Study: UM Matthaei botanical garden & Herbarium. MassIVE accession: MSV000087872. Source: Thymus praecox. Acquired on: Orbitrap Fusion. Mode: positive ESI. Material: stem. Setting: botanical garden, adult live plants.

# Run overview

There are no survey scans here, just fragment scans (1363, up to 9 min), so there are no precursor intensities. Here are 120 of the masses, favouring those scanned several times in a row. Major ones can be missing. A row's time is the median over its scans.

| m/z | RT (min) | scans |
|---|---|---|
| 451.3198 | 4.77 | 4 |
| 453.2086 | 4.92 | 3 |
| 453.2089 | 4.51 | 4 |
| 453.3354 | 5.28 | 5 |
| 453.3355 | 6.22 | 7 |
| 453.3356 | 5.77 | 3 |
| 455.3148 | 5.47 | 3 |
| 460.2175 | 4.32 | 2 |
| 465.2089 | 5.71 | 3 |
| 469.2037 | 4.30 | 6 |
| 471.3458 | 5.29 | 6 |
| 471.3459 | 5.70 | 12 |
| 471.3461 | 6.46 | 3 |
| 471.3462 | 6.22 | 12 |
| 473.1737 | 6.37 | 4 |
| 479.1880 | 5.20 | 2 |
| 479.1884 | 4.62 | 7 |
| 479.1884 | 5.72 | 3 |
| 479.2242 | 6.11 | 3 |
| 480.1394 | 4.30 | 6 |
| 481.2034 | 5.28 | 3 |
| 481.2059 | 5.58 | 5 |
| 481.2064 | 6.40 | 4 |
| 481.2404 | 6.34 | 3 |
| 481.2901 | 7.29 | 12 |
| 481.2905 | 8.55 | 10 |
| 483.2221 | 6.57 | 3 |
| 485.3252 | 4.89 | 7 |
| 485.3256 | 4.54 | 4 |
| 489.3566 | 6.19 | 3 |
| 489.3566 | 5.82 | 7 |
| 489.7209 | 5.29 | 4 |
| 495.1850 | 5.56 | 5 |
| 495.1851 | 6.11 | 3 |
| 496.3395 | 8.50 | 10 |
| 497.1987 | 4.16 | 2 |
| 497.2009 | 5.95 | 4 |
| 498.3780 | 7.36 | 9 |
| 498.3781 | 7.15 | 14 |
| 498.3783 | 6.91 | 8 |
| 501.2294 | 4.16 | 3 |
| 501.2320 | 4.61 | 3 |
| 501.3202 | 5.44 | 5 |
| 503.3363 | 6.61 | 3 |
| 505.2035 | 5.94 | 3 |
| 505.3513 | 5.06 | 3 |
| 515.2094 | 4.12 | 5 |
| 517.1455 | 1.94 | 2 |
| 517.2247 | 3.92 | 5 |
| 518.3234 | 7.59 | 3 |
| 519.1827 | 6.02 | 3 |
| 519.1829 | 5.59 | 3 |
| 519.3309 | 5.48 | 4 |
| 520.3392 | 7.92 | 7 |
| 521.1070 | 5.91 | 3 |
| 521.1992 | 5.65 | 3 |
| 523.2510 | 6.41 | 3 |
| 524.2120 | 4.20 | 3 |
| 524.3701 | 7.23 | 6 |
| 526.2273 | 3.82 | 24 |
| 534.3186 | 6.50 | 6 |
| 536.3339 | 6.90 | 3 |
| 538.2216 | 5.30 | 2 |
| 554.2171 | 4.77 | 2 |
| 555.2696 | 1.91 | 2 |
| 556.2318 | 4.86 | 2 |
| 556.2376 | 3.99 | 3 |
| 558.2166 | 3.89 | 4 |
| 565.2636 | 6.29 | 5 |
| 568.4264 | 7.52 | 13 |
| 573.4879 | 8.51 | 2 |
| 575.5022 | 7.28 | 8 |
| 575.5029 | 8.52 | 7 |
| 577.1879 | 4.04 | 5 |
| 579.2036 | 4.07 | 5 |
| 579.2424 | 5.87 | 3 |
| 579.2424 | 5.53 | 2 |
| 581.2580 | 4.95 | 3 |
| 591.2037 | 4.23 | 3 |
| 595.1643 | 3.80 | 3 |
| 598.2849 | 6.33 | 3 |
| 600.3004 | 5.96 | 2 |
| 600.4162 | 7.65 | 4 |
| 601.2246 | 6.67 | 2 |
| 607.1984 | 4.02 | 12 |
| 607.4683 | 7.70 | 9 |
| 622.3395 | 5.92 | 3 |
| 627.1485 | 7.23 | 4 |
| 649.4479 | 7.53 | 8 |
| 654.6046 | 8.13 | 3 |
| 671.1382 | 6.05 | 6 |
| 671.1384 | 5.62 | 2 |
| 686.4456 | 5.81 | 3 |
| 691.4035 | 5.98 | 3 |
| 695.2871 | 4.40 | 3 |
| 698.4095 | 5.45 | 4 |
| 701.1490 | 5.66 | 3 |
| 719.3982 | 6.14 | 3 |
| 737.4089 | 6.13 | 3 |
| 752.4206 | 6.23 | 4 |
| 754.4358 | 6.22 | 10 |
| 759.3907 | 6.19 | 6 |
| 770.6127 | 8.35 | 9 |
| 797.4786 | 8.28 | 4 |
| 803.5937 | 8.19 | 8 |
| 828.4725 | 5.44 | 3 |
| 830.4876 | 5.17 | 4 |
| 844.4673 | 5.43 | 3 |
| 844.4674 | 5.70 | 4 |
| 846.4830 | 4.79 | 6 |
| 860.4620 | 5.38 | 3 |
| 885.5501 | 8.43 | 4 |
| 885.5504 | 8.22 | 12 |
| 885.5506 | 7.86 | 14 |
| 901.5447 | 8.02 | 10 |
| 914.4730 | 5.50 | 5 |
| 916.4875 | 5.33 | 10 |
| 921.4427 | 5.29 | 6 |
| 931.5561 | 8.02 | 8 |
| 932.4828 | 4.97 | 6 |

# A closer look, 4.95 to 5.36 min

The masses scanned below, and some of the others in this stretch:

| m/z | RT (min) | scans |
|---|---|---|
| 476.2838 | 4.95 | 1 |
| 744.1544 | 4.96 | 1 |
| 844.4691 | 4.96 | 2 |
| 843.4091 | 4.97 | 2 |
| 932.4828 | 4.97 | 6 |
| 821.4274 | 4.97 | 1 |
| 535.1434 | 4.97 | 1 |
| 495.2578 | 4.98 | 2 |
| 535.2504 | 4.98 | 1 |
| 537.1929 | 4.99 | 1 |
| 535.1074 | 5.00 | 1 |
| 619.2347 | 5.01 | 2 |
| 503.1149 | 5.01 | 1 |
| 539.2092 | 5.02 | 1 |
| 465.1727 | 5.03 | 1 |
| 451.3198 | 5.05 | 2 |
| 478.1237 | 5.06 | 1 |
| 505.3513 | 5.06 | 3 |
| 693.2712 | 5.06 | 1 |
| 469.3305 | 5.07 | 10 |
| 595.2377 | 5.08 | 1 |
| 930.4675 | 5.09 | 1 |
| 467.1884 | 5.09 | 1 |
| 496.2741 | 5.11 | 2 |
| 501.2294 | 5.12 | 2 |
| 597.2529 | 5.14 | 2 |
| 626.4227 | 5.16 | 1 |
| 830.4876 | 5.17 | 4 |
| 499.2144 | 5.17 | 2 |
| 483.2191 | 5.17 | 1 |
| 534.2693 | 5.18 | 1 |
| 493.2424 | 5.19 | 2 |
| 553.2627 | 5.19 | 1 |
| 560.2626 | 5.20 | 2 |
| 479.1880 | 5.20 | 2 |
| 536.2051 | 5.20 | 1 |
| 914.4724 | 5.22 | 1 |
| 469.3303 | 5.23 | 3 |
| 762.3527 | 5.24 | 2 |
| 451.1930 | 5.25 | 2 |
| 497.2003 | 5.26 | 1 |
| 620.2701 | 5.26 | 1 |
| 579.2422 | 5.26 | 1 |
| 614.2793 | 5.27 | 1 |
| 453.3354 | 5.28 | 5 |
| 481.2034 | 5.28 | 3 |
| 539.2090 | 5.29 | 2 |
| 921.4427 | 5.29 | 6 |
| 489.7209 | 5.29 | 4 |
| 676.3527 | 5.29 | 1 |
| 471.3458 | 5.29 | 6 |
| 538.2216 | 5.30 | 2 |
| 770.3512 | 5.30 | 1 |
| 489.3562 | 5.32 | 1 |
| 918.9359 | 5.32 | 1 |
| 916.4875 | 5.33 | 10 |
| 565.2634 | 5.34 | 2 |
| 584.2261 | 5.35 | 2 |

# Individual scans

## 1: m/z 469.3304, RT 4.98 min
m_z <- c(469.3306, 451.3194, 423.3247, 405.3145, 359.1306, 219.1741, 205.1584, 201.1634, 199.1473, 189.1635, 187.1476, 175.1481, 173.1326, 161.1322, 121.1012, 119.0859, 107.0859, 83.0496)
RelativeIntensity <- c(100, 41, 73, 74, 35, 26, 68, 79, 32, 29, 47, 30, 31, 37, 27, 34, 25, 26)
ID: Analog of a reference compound (C=C(C)C1CCC2(C(=O)O)CCC3(C)C(CCC4C5(C)CCC(=O)C(C)(C)C5C(O)CC43C)C12); mass difference -2.0157, -H2. Ion C30H45O4+, neutral C30H44O4. The link is tentative.
Peak formulas, by exact mass:
469.3306 C30H45O4+ (precursor)
451.3194 C30H43O3+
405.3145 C29H41O+
219.1741 C15H23O+
205.1584 C14H21O+
201.1634 C15H21+
199.1473 C15H19+
189.1635 C14H21+
187.1476 C14H19+
175.1481 C13H19+
173.1326 C13H17+
161.1322 C12H17+
121.1012 C9H13+
119.0859 C9H11+
107.0859 C8H11+

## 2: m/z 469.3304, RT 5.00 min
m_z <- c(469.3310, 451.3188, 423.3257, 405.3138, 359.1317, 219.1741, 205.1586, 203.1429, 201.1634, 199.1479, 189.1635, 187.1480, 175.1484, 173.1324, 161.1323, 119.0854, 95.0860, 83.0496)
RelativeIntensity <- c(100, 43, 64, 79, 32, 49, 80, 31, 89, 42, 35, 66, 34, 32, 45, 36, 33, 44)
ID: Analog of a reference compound (C=C(C)C1CCC2(C(=O)O)CCC3(C)C(CCC4C5(C)CCC(=O)C(C)(C)C5C(O)CC43C)C12); mass difference -2.0157, -H2. That gives C30H44O4 ([M+H]+). The formula is firmer than the structure.
Peak formulas, by exact mass:
469.3310 C30H45O4+ (precursor)
451.3188 C30H43O3+
405.3138 C29H41O+
219.1741 C15H23O+
205.1586 C14H21O+
203.1429 C14H19O+
201.1634 C15H21+
199.1479 C15H19+
189.1635 C14H21+
187.1480 C14H19+
175.1484 C13H19+
173.1324 C13H17+
161.1323 C12H17+
119.0854 C9H11+
95.0860 C7H11+

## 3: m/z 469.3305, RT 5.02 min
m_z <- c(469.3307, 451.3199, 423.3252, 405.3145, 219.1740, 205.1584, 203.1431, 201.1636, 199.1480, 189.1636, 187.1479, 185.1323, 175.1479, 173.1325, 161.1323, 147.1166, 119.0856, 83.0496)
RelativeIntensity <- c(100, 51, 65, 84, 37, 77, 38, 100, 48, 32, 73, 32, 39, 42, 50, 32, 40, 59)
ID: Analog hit: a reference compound | C=C(C)C1CCC2(C(=O)O)CCC3(C)C(CCC4C5(C)CCC(=O)C(C)(C)C5C(O)CC43C)C12 | [M+H]+ | delta -2.0157 | -H2. Ion C30H45O4+, neutral C30H44O4. Likely change: two fewer hydrogens (one more ring or double bond). The formula is firmer than the structure.
Peak formulas, by exact mass:
469.3307 C30H45O4+ (precursor)
451.3199 C30H43O3+
405.3145 C29H41O+
219.1740 C15H23O+
205.1584 C14H21O+
203.1431 C14H19O+
201.1636 C15H21+
199.1480 C15H19+
189.1636 C14H21+
187.1479 C14H19+
185.1323 C14H17+
175.1479 C13H19+
173.1325 C13H17+
161.1323 C12H17+
147.1166 C11H15+
119.0856 C9H11+

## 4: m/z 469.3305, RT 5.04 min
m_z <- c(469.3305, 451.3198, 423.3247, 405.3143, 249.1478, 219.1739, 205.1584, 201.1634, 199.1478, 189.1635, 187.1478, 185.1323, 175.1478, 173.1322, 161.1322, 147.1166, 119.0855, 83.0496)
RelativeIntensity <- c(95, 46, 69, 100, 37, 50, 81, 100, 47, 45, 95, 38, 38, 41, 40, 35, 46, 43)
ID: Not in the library, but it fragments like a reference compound (C=C(C)C1CCC2(C(=O)O)CCC3(C)C(CCC4C5(C)CCC(=O)C(C)(C)C5C(O)CC43C)C12) offset by -2.0157 = -H2. So [M+H]+ of C30H44O4. Likely change: two fewer hydrogens (one more ring or double bond). The scaffold is a hypothesis.
Peak formulas, by exact mass:
469.3305 C30H45O4+ (precursor)
451.3198 C30H43O3+
405.3143 C29H41O+
219.1739 C15H23O+
205.1584 C14H21O+
201.1634 C15H21+
199.1478 C15H19+
189.1635 C14H21+
187.1478 C14H19+
185.1323 C14H17+
175.1478 C13H19+
173.1322 C13H17+
161.1322 C12H17+
147.1166 C11H15+
119.0855 C9H11+

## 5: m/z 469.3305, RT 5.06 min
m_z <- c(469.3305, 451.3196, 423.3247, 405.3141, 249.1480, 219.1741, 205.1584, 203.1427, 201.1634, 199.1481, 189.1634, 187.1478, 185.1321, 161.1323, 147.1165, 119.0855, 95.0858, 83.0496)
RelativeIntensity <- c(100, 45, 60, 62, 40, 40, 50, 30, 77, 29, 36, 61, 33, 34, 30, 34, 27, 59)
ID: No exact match. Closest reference: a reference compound, C=C(C)C1CCC2(C(=O)O)CCC3(C)C(CCC4C5(C)CCC(=O)C(C)(C)C5C(O)CC43C)C12 ([M+H]+ 471.3469), shifted by -2.0157 (-H2). That gives C30H44O4 ([M+H]+). The scaffold is a hypothesis.
Peak formulas, by exact mass:
469.3305 C30H45O4+ (precursor)
451.3196 C30H43O3+
405.3141 C29H41O+
219.1741 C15H23O+
205.1584 C14H21O+
203.1427 C14H19O+
201.1634 C15H21+
199.1481 C15H19+
189.1634 C14H21+
187.1478 C14H19+
185.1321 C14H17+
161.1323 C12H17+
147.1165 C11H15+
119.0855 C9H11+
95.0858 C7H11+

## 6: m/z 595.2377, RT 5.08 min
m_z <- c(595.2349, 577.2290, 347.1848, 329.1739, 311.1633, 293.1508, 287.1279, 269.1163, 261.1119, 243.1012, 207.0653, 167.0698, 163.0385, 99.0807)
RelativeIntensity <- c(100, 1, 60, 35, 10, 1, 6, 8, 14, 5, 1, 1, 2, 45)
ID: C29H39O13+; most likely C29H38O13 as [M+H]+. No structure assigned.
Peak formulas, by exact mass:
595.2349 C29H39O13+ (precursor)
347.1848 C20H27O5+
329.1739 C20H25O4+
311.1633 C20H23O3+
287.1279 C17H19O4+
269.1163 C17H17O3+
261.1119 C15H17O4+
243.1012 C15H15O3+
99.0807 C6H11O+

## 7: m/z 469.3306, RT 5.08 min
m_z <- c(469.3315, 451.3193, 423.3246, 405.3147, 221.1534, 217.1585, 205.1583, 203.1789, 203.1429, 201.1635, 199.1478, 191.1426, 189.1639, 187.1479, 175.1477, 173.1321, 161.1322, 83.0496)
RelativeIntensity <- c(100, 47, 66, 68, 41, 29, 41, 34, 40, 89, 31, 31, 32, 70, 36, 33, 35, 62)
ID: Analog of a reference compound (C=C(C)C1CCC2(C(=O)O)CCC3(C)C(CCC4C5(C)CCC(=O)C(C)(C)C5C(O)CC43C)C12); mass difference -2.0157, -H2. Ion C30H45O4+, neutral C30H44O4. The link is tentative.
Peak formulas, by exact mass:
469.3315 C30H45O4+ (precursor)
451.3193 C30H43O3+
405.3147 C29H41O+
217.1585 C15H21O+
205.1583 C14H21O+
203.1789 C15H23+
203.1429 C14H19O+
201.1635 C15H21+
199.1478 C15H19+
191.1426 C13H19O+
189.1639 C14H21+
187.1479 C14H19+
175.1477 C13H19+
173.1321 C13H17+
161.1322 C12H17+

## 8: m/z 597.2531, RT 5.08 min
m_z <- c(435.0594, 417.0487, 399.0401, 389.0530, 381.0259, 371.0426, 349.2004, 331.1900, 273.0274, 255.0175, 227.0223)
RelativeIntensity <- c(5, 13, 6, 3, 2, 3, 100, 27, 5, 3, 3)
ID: Tentative composition C29H41O13+.
Peak formulas, by exact mass:
349.2004 C20H29O5+
331.1900 C20H27O4+

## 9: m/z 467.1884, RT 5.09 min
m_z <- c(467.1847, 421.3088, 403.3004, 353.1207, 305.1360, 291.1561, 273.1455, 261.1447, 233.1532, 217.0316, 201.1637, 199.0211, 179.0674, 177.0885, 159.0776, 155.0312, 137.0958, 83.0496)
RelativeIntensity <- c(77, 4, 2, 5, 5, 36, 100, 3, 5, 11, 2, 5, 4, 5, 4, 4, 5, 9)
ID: Mass differences fit C6H8O6 to 291.1561. Low-mass fragments fit 83.0496 C5H7O+. Tentative formulas, best first: C21H32NaO10+, score 0.49. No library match.

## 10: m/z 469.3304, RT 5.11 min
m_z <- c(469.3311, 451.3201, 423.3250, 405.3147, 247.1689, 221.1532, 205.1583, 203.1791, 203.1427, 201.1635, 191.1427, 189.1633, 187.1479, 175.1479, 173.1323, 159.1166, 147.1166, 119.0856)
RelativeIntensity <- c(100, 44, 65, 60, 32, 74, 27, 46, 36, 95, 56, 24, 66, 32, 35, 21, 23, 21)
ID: Level 3: related to the [M+H-H2O]+ ion of Asiatic Acid, CC1CCC2(C(=O)O)CCC3(C)C(=CCC4C5(C)CC(O)C(O)C(C)(CO)C5CCC43C)C2C1C, with -H2 (-2.0157 Da). That gives C30H45O4+. The link is tentative.
Peak formulas, by exact mass:
469.3311 C30H45O4+ (precursor)
451.3201 C30H43O3+
423.3250 C29H43O2+
405.3147 C29H41O+
247.1689 C16H23O2+
205.1583 C14H21O+
203.1791 C15H23+
203.1427 C14H19O+
201.1635 C15H21+
191.1427 C13H19O+
189.1633 C14H21+
187.1479 C14H19+
175.1479 C13H19+
173.1323 C13H17+
159.1166 C12H15+
147.1166 C11H15+
119.0856 C9H11+

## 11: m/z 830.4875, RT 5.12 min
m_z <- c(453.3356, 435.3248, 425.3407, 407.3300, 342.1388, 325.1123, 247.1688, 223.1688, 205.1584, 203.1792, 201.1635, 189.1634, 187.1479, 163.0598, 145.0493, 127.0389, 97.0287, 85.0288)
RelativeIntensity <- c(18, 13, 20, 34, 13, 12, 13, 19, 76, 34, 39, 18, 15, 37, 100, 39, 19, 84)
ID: Tentatively CC1(C)CCC2(C(=O)OC3OC(CO)C(O)C(O)C3OC3OC(CO)C(O)C(O)C3O)CCC3(C)C(=CCC4C5(C)CC(O)C(O)C(C)(C)C5CCC43C)C2C1O or a related isomer (C42H68O15, [M+NH4]+). Class: Prenol lipids.
Peak formulas, by exact mass:
453.3356 C30H45O3+
435.3248 C30H43O2+
425.3407 C29H45O2+
407.3300 C29H43O+
342.1388 C12H24NO10+
325.1123 C12H21O10+
247.1688 C16H23O2+
223.1688 C14H23O2+
205.1584 C14H21O+
203.1792 C15H23+
201.1635 C15H21+
189.1634 C14H21+
187.1479 C14H19+
163.0598 C6H11O5+
145.0493 C6H9O4+
127.0389 C6H7O3+
97.0287 C5H5O2+
85.0288 C4H5O2+
Candidates for C42H68O15 [M+NH4]+, with the chance of each:
CC1(C)CCC2(C(=O)OC3OC(CO)C(O)C(O)C3OC3OC(CO)C(O)C(O)C3O)CCC3(C)C(=CCC4C5(C)CC(O)C(O)C(C)(C)C5CCC43C)C2C1O: 0.33
CC1(C)CCC2(C(=O)OC3OC(COC4OC(CO)C(O)C(O)C4O)C(O)C(O)C3O)CCC3(C)C(=CCC4C5(C)CC(O)C(O)C(C)(C)C5CCC43C)C2C1O: 0.03
not listed: 0.64

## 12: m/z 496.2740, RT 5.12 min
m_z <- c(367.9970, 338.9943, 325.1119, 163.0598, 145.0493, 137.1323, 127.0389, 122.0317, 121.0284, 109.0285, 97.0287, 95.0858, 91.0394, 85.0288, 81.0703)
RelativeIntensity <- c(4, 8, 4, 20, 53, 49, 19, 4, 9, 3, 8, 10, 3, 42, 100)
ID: Tentatively Jasminoside N, CC(C)=CCCC(C)=CCOC1OC(COC2OC(CO)C(O)C(O)C2O)C(O)C(O)C1O or a related isomer (C22H38O11, [M+NH4]+).
Peak formulas, by exact mass:
163.0598 C6H11O5+
145.0493 C6H9O4+
137.1323 C10H17+
127.0389 C6H7O3+
121.0284 C7H5O2+
97.0287 C5H5O2+
95.0858 C7H11+
85.0288 C4H5O2+
81.0703 C6H9+
Candidates for C22H38O11 [M+NH4]+, with the chance of each:
Jasminoside N, CC(C)=CCCC(C)=CCOC1OC(COC2OC(CO)C(O)C(O)C2O)C(O)C(O)C1O: 0.12
C=CC(C)(CCC=C(C)C)OC1OC(CO)C(OC2OC(CO)C(O)C(O)C2O)C(O)C1O: 0.09
CC(C)=CCCC(C)=CCOC1OC(CO)C(OC2OC(CO)C(O)C(O)C2O)C(O)C1O: 0.06
C=CC(C)(CCC=C(C)C)OC1OC(COC2OC(CO)C(O)C(O)C2O)C(O)C(O)C1O (in silico): 0.03
not listed: 0.70

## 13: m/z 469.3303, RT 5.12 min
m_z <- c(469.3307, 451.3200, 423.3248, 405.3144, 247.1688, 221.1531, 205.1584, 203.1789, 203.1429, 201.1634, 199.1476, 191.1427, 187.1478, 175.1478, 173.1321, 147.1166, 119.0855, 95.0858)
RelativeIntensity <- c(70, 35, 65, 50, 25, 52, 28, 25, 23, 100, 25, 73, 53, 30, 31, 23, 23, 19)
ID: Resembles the [M+H]+ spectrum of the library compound (C=C(C)C1CCC2(C(=O)O)CCC3(C)C(CCC4C5(C)CCC(=O)C(C)(C)C5C(O)CC43C)C12, m/z 471.3469); the precursor differs by -H2. Likely C30H44O4, observed as [M+H]+. The formula is firmer than the structure.
Peak formulas, by exact mass:
469.3307 C30H45O4+ (precursor)
451.3200 C30H43O3+
405.3144 C29H41O+
205.1584 C14H21O+
203.1789 C15H23+
203.1429 C14H19O+
201.1634 C15H21+
199.1476 C15H19+
191.1427 C13H19O+
187.1478 C14H19+
175.1478 C13H19+
173.1321 C13H17+
147.1166 C11H15+
119.0855 C9H11+
95.0858 C7H11+

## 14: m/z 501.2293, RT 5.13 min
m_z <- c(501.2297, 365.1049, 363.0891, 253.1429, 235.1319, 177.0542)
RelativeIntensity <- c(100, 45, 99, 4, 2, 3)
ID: Comes out with scan 12, and together they fit one molecule, C22H38O11, as [M+NH4]+ there and [M+Na]+ here. The ion is then C22H38NaO11+.
Peak formulas, by exact mass:
501.2297 C22H38NaO11+ (precursor)
365.1049 C12H22NaO11+
363.0891 C12H20NaO11+
253.1429 C14H21O4+
Candidates for C22H38O11 [M+Na]+, with the chance of each:
C=CC(C)(CCC=C(C)C)OC1OC(COC2OC(CO)C(O)C(O)C2O)C(O)C(O)C1O (in silico): 0.15
C=CC(C)(CCC=C(C)C)OC1OC(CO)C(OC2OC(CO)C(O)C(O)C2O)C(O)C1O: 0.07
Jasminoside N, CC(C)=CCCC(C)=CCOC1OC(COC2OC(CO)C(O)C(O)C2O)C(O)C(O)C1O: 0.05
not listed: 0.73

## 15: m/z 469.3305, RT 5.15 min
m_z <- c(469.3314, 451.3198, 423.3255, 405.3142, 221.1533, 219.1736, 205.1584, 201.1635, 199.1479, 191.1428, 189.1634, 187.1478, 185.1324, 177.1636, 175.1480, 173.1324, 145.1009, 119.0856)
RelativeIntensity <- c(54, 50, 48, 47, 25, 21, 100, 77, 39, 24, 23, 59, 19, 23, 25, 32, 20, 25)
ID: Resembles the [M+H]+ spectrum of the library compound (C=C(C)C1CCC2(C(=O)O)CCC3(C)C(CCC4C5(C)CCC(=O)C(C)(C)C5C(O)CC43C)C12, m/z 471.3469); the precursor differs by -H2. So [M+H]+ of C30H44O4. Treat the relationship as a lead only.
Peak formulas, by exact mass:
469.3314 C30H45O4+ (precursor)
451.3198 C30H43O3+
405.3142 C29H41O+
219.1736 C15H23O+
205.1584 C14H21O+
201.1635 C15H21+
199.1479 C15H19+
191.1428 C13H19O+
189.1634 C14H21+
187.1478 C14H19+
185.1324 C14H17+
177.1636 C13H21+
175.1480 C13H19+
173.1324 C13H17+
145.1009 C11H13+
119.0856 C9H11+

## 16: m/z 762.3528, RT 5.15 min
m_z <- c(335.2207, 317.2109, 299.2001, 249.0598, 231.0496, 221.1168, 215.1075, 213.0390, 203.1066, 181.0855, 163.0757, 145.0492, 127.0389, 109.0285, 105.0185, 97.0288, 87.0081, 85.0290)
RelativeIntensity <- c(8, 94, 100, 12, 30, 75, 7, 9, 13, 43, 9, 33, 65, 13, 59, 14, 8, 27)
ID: C35H56NO17+; most likely C35H52O17 as [M+NH4]+. No structure assigned.
Peak formulas, by exact mass:
335.2207 C20H31O4+
317.2109 C20H29O3+
299.2001 C20H27O2+
249.0598 C9H13O8+
231.0496 C9H11O7+
221.1168 C13H17O3+
213.0390 C9H9O6+
203.1066 C13H15O2+
181.0855 C10H13O3+
163.0757 C10H11O2+
145.0492 C6H9O4+
127.0389 C6H7O3+
109.0285 C6H5O2+
105.0185 C3H5O4+
97.0288 C5H5O2+
87.0081 C3H3O3+
85.0290 C4H5O2+

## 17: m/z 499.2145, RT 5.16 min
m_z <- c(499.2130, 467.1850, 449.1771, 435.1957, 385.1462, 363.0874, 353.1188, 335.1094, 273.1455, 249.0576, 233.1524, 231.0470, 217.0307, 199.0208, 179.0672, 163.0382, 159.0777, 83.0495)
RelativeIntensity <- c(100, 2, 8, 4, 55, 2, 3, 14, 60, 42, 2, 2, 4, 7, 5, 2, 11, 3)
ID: C22H36NaO11+; most likely C22H36O11 as [M+Na]+. No structure assigned. This scan alone may not settle the call.
Peak formulas, by exact mass:
499.2130 C22H36NaO11+ (precursor)
385.1462 C16H26NaO9+
353.1188 C15H22NaO8+
335.1094 C15H20NaO7+
273.1455 C15H22NaO3+
249.0576 C7H14NaO8+
231.0470 C7H12NaO7+
217.0307 C6H10NaO7+
199.0208 C6H8NaO6+
179.0672 C8H12NaO3+
163.0382 C9H7O3+
159.0777 C9H12NaO+
83.0495 C5H7O+
Candidates for C22H36O11 [M+Na]+, with the chance of each:
C=CC(C)(CCC=C(C)CO)OC1OC(COC(=O)CC(C)(O)CC(=O)O)C(O)C(O)C1O (in silico): 0.10
not listed: 0.90

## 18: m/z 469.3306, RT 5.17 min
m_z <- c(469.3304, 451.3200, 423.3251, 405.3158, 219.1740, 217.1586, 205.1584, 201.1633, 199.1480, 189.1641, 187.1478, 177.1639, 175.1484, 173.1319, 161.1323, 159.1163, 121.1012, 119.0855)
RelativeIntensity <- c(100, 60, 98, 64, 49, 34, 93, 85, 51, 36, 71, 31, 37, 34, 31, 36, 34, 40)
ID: Composition C30H45O4+; not identified further.
Peak formulas, by exact mass:
469.3304 C30H45O4+ (precursor)
451.3200 C30H43O3+
423.3251 C29H43O2+
405.3158 C29H41O+
219.1740 C15H23O+
217.1586 C15H21O+
205.1584 C14H21O+
201.1633 C15H21+
199.1480 C15H19+
189.1641 C14H21+
187.1478 C14H19+
177.1639 C13H21+
175.1484 C13H19+
173.1319 C13H17+
161.1323 C12H17+
159.1163 C12H15+
121.1012 C9H13+
119.0855 C9H11+

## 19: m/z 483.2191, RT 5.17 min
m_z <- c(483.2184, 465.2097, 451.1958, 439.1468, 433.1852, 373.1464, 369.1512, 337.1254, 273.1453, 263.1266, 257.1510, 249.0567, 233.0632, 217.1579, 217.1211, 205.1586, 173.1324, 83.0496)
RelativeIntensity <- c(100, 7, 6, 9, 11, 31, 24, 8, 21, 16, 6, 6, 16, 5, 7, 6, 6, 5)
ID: Tentative composition C22H36NaO10+. This scan alone may not settle the call.
Peak formulas, by exact mass:
483.2184 C22H36NaO10+ (precursor)
465.2097 C22H34NaO9+
373.1464 C15H26NaO9+
369.1512 C16H26NaO8+
337.1254 C15H22NaO7+
273.1453 C15H22NaO3+
263.1266 C15H19O4+
257.1510 C15H22NaO2+
249.0567 C7H14NaO8+
233.0632 C7H14NaO7+
217.1579 C15H21O+
217.1211 C14H17O2+
205.1586 C14H21O+
173.1324 C13H17+
83.0496 C5H7O+

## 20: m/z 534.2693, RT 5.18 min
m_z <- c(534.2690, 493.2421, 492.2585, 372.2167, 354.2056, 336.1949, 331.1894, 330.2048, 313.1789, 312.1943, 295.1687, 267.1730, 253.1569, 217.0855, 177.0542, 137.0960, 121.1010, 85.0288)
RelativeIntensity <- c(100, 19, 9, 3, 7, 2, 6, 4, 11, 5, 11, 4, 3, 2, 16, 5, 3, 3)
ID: Tentative composition C28H40NO9+.
Peak formulas, by exact mass:
534.2690 C28H40NO9+ (precursor)
493.2421 C26H37O9+
492.2585 C26H38NO8+
372.2167 C22H30NO4+
354.2056 C22H28NO3+
336.1949 C22H26NO2+
331.1894 C20H27O4+
330.2048 C20H28NO3+
313.1789 C20H25O3+
312.1943 C20H26NO2+
295.1687 C20H23O2+
267.1730 C19H23O+
217.0855 C13H13O3+
177.0542 C10H9O3+
137.0960 C9H13O+
121.1010 C9H13+
85.0288 C4H5O2+

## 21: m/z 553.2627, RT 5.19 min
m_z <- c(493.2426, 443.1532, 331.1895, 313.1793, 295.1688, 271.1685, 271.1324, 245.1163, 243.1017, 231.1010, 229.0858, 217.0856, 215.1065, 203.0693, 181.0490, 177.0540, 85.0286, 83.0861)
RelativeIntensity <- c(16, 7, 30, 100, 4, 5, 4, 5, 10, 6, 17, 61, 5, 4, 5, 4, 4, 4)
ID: Tentative composition C29H37N4O7+. This scan alone may not settle the call.
Peak formulas, by exact mass:
493.2426 C27H33N4O5+
443.1532 C21H23N4O7+
331.1895 C20H27O4+
313.1793 C20H25O3+
295.1688 C20H23O2+
271.1685 C18H23O2+
271.1324 C17H19O3+
245.1163 C15H17O3+
243.1017 C15H15O3+
231.1010 C14H15O3+
229.0858 C14H13O3+
217.0856 C13H13O3+
215.1065 C14H15O2+
181.0490 C9H9O4+
177.0540 C10H9O3+
83.0861 C6H11+

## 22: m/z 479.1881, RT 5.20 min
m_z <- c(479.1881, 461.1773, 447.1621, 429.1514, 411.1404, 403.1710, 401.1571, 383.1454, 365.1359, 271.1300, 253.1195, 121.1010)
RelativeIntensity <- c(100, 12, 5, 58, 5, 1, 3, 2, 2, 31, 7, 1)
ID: C22H32NaO10+; most likely C22H32O10 as [M+Na]+. No structure assigned.
Peak formulas, by exact mass:
479.1881 C22H32NaO10+ (precursor)
461.1773 C22H30NaO9+
447.1621 C21H28NaO9+
271.1300 C15H20NaO3+
253.1195 C15H18NaO2+

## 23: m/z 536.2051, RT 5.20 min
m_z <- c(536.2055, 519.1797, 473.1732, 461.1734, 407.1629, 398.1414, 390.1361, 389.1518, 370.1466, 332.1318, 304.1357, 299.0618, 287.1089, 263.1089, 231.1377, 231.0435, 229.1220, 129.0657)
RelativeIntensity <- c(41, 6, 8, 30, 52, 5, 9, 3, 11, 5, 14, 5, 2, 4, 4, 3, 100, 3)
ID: Tentative composition C25H34N3O8S+.
Peak formulas, by exact mass:
536.2055 C25H34N3O8S+ (precursor)
519.1797 C25H31N2O8S+
473.1732 C24H29N2O6S+
461.1734 C23H29N2O6S+
407.1629 C20H27N2O5S+
398.1414 C22H24NO4S+
390.1361 C20H24NO5S+
370.1466 C21H24NO3S+
304.1357 C17H22NO2S+
231.1377 C15H19O2+
229.1220 C15H17O2+

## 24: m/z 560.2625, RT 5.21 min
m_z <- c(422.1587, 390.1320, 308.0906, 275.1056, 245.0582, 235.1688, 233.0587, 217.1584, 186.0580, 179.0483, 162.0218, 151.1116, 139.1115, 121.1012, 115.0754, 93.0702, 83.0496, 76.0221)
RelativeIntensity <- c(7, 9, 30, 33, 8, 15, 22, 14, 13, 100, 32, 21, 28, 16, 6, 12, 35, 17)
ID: C25H42N3O9S+; most likely C25H41N3O9S as [M+H]+. No structure assigned.
Peak formulas, by exact mass:
422.1587 C16H28N3O8S+
390.1320 C15H24N3O7S+
235.1688 C15H23O2+
217.1584 C15H21O+
186.0580 C8H12NO2S+
162.0218 C5H8NO3S+
151.1116 C10H15O+
139.1115 C9H15O+
121.1012 C9H13+
115.0754 C6H11O2+
93.0702 C7H9+
83.0496 C5H7O+
76.0221 C2H6NS+

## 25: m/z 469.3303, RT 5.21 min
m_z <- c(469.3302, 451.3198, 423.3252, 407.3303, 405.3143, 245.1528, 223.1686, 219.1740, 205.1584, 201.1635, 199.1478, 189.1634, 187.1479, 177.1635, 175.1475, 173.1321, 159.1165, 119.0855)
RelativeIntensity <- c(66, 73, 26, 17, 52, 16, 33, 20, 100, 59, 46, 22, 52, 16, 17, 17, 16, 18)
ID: Composition C30H45O4+; not identified further.
Peak formulas, by exact mass:
469.3302 C30H45O4+ (precursor)
451.3198 C30H43O3+
423.3252 C29H43O2+
407.3303 C29H43O+
405.3143 C29H41O+
245.1528 C16H21O2+
223.1686 C14H23O2+
219.1740 C15H23O+
205.1584 C14H21O+
201.1635 C15H21+
199.1478 C15H19+
189.1634 C14H21+
187.1479 C14H19+
177.1635 C13H21+
175.1475 C13H19+
173.1321 C13H17+
159.1165 C12H15+
119.0855 C9H11+

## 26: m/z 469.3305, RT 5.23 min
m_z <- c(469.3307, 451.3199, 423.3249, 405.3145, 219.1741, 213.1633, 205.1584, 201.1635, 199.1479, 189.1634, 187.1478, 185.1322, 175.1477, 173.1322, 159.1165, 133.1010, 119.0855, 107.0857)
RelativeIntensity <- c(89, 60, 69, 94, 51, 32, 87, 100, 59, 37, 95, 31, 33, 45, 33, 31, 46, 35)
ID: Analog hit: Asiatic Acid | CC1CCC2(C(=O)O)CCC3(C)C(=CCC4C5(C)CC(O)C(O)C(C)(CO)C5CCC43C)C2C1C | [M+H-H2O]+ | delta -2.0157 | -H2. Ion formula C30H45O4+. The scaffold is a hypothesis.
Peak formulas, by exact mass:
469.3307 C30H45O4+ (precursor)
451.3199 C30H43O3+
423.3249 C29H43O2+
405.3145 C29H41O+
219.1741 C15H23O+
213.1633 C16H21+
205.1584 C14H21O+
201.1635 C15H21+
199.1479 C15H19+
189.1634 C14H21+
187.1478 C14H19+
185.1322 C14H17+
175.1477 C13H19+
173.1322 C13H17+
159.1165 C12H15+
133.1010 C10H13+
119.0855 C9H11+
107.0857 C8H11+

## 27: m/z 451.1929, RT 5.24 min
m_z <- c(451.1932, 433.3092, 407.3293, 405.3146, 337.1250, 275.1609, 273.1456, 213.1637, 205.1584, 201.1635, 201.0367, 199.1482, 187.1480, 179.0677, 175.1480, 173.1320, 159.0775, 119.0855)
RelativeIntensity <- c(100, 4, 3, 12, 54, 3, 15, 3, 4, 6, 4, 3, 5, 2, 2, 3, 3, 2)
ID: Tentative composition C21H32NaO9+. This scan alone may not settle the call.
Peak formulas, by exact mass:
451.1932 C21H32NaO9+ (precursor)
337.1250 C15H22NaO7+
275.1609 C15H24NaO3+
273.1456 C15H22NaO3+
213.1637 C16H21+
205.1584 C14H21O+
201.1635 C15H21+
201.0367 C6H10NaO6+
199.1482 C15H19+
187.1480 C14H19+
179.0677 C8H12NaO3+
173.1320 C13H17+
159.0775 C9H12NaO+
119.0855 C9H11+

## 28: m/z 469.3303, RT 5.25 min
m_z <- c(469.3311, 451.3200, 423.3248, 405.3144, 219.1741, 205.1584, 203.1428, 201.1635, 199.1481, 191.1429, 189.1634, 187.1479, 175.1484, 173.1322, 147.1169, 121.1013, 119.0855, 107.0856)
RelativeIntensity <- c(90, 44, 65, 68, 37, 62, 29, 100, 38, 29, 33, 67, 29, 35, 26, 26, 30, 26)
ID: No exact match. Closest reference: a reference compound, C=C(C)C1CCC2(C(=O)O)CCC3(C)C(CCC4C5(C)CCC(=O)C(C)(C)C5C(O)CC43C)C12 ([M+H]+ 471.3469), shifted by -2.0157 (-H2). So [M+H]+ of C30H44O4. The link is tentative.
Peak formulas, by exact mass:
469.3311 C30H45O4+ (precursor)
451.3200 C30H43O3+
405.3144 C29H41O+
219.1741 C15H23O+
205.1584 C14H21O+
203.1428 C14H19O+
201.1635 C15H21+
199.1481 C15H19+
191.1429 C13H19O+
189.1634 C14H21+
187.1479 C14H19+
175.1484 C13H19+
173.1322 C13H17+
147.1169 C11H15+
121.1013 C9H13+
119.0855 C9H11+
107.0856 C8H11+

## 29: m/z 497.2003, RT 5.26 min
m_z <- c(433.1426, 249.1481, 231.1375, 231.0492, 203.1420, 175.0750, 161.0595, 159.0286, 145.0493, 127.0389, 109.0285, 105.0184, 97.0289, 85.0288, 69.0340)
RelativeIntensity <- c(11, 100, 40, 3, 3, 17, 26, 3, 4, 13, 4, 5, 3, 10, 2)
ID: C24H33O11+; most likely C24H32O11 as [M+H]+. No structure assigned.
Peak formulas, by exact mass:
249.1481 C15H21O3+
231.1375 C15H19O2+
175.0750 C11H11O2+
161.0595 C10H9O2+
127.0389 C6H7O3+
109.0285 C6H5O2+
105.0184 C3H5O4+
85.0288 C4H5O2+

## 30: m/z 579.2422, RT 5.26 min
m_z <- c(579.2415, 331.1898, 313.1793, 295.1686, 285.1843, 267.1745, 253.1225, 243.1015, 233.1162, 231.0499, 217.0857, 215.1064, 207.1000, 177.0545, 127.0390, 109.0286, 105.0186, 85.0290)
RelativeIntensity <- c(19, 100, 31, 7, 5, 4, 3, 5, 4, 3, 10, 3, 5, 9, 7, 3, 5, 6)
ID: C29H39O12+; most likely C29H38O12 as [M+H]+. No structure assigned. Class: Prenol lipids.
Peak formulas, by exact mass:
579.2415 C29H39O12+ (precursor)
331.1898 C20H27O4+
313.1793 C20H25O3+
295.1686 C20H23O2+
285.1843 C19H25O2+
243.1015 C15H15O3+
217.0857 C13H13O3+
177.0545 C10H9O3+
127.0390 C6H7O3+
105.0186 C3H5O4+
85.0290 C4H5O2+

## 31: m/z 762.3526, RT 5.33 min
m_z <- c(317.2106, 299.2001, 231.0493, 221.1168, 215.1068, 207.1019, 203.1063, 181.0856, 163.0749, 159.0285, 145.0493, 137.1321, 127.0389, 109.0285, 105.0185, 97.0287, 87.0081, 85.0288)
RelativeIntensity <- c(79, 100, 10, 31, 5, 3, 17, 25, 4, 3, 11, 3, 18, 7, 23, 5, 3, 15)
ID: C35H56NO17+; most likely C35H52O17 as [M+NH4]+. No structure assigned. Class: Prenol lipids.
Peak formulas, by exact mass:
317.2106 C20H29O3+
299.2001 C20H27O2+
231.0493 C9H11O7+
221.1168 C13H17O3+
215.1068 C14H15O2+
203.1063 C13H15O2+
181.0856 C10H13O3+
163.0749 C10H11O2+
145.0493 C6H9O4+
127.0389 C6H7O3+
109.0285 C6H5O2+
105.0185 C3H5O4+
97.0287 C5H5O2+
85.0288 C4H5O2+

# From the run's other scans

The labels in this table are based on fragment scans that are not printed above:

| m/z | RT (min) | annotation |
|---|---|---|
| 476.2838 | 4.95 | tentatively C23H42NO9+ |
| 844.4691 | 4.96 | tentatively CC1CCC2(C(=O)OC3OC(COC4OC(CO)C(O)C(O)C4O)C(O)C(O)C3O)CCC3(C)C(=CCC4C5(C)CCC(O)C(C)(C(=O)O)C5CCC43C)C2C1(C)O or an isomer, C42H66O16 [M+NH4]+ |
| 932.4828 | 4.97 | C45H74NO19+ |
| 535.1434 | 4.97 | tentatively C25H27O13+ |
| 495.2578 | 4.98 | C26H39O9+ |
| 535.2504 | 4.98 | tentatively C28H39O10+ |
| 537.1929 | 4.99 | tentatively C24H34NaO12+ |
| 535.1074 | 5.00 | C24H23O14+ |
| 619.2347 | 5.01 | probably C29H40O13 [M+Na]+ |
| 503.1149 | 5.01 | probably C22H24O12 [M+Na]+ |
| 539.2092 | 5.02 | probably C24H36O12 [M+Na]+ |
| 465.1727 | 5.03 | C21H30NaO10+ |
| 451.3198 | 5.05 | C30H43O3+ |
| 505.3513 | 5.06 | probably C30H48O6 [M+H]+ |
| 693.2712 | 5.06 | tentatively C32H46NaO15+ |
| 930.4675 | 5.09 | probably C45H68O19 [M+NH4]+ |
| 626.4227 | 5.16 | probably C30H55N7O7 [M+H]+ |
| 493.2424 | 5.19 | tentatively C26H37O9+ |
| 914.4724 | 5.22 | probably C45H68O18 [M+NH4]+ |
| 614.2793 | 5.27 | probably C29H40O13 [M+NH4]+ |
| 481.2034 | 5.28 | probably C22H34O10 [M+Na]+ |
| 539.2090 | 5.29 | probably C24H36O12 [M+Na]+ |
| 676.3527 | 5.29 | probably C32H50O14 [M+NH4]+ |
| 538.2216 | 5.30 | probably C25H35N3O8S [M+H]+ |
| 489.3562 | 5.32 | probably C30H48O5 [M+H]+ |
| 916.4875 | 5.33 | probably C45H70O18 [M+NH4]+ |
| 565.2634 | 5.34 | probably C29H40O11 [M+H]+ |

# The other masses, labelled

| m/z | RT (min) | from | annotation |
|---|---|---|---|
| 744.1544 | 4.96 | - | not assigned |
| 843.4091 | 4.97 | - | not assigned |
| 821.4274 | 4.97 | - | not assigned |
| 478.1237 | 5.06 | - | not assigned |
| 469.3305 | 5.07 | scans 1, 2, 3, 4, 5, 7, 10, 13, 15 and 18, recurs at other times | probably C30H44O4 [M+H]+ (perhaps background, or a peak's tail) |
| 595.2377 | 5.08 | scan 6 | probably C29H38O13 [M+H]+ |
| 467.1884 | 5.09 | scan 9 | not assigned |
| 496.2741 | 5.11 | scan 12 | tentatively Jasminoside N or an isomer, C22H38O11 [M+NH4]+ |
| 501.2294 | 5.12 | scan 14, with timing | probably [M+Na]+ of the molecule that gives 496.2741 (tentatively Jasminoside N or an isomer) |
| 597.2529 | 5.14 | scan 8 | tentatively C29H41O13+ |
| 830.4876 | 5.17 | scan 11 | tentatively CC1(C)CCC2(C(=O)OC3OC(CO)C(O)C(O)C3OC3OC(CO)C(O)C(O)C3O)CCC3(C)C(=CCC4C5(C)CC(O)C(O)C(C)(C)C5CCC43C)C2C1O or an isomer, C42H68O15 [M+NH4]+ |
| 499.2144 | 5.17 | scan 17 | probably C22H36O11 [M+Na]+ |
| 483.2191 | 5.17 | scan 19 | tentatively C22H36NaO10+ |
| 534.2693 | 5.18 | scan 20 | tentatively C28H40NO9+ |
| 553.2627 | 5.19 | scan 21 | tentatively C29H37N4O7+ |
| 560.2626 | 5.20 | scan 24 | probably C25H41N3O9S [M+H]+ |
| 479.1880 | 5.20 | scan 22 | probably C22H32O10 [M+Na]+ |
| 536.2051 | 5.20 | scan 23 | tentatively C25H34N3O8S+ |
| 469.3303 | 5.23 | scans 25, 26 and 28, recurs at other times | probably C30H44O4 [M+H]+ (perhaps background, or a peak's tail) |
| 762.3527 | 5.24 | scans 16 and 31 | probably C35H52O17 [M+NH4]+ |
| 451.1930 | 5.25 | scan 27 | tentatively C21H32NaO9+ |
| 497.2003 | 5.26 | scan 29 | probably C24H32O11 [M+H]+ |
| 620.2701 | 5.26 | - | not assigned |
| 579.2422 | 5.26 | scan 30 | probably C29H38O12 [M+H]+ |
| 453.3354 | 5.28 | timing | probably [M+H-2H2O]+ of the molecule that gives 489.3562 (C30H48O5) |
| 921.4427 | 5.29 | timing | probably [M+Na]+ of the molecule that gives 916.4875 (C45H70O18) |
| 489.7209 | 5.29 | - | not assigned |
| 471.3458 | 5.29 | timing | probably [M+H-H2O]+ of the molecule that gives 489.3562 (C30H48O5) |
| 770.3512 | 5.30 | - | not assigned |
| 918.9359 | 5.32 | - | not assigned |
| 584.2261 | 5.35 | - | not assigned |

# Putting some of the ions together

- At 5.11 min, 2 masses probably come from one molecule, tentatively Jasminoside N or an isomer (C22H38O11): 496.2741 [M+NH4]+ and 501.2294 [M+Na]+.
- At 5.32 min, 3 masses probably come from one molecule, C30H48O5: 489.3562 [M+H]+, 471.3458 [M+H-H2O]+ and 453.3354 [M+H-2H2O]+.
- At 5.33 min, 2 masses probably come from one molecule, C45H70O18: 916.4875 [M+NH4]+ and 921.4427 [M+Na]+.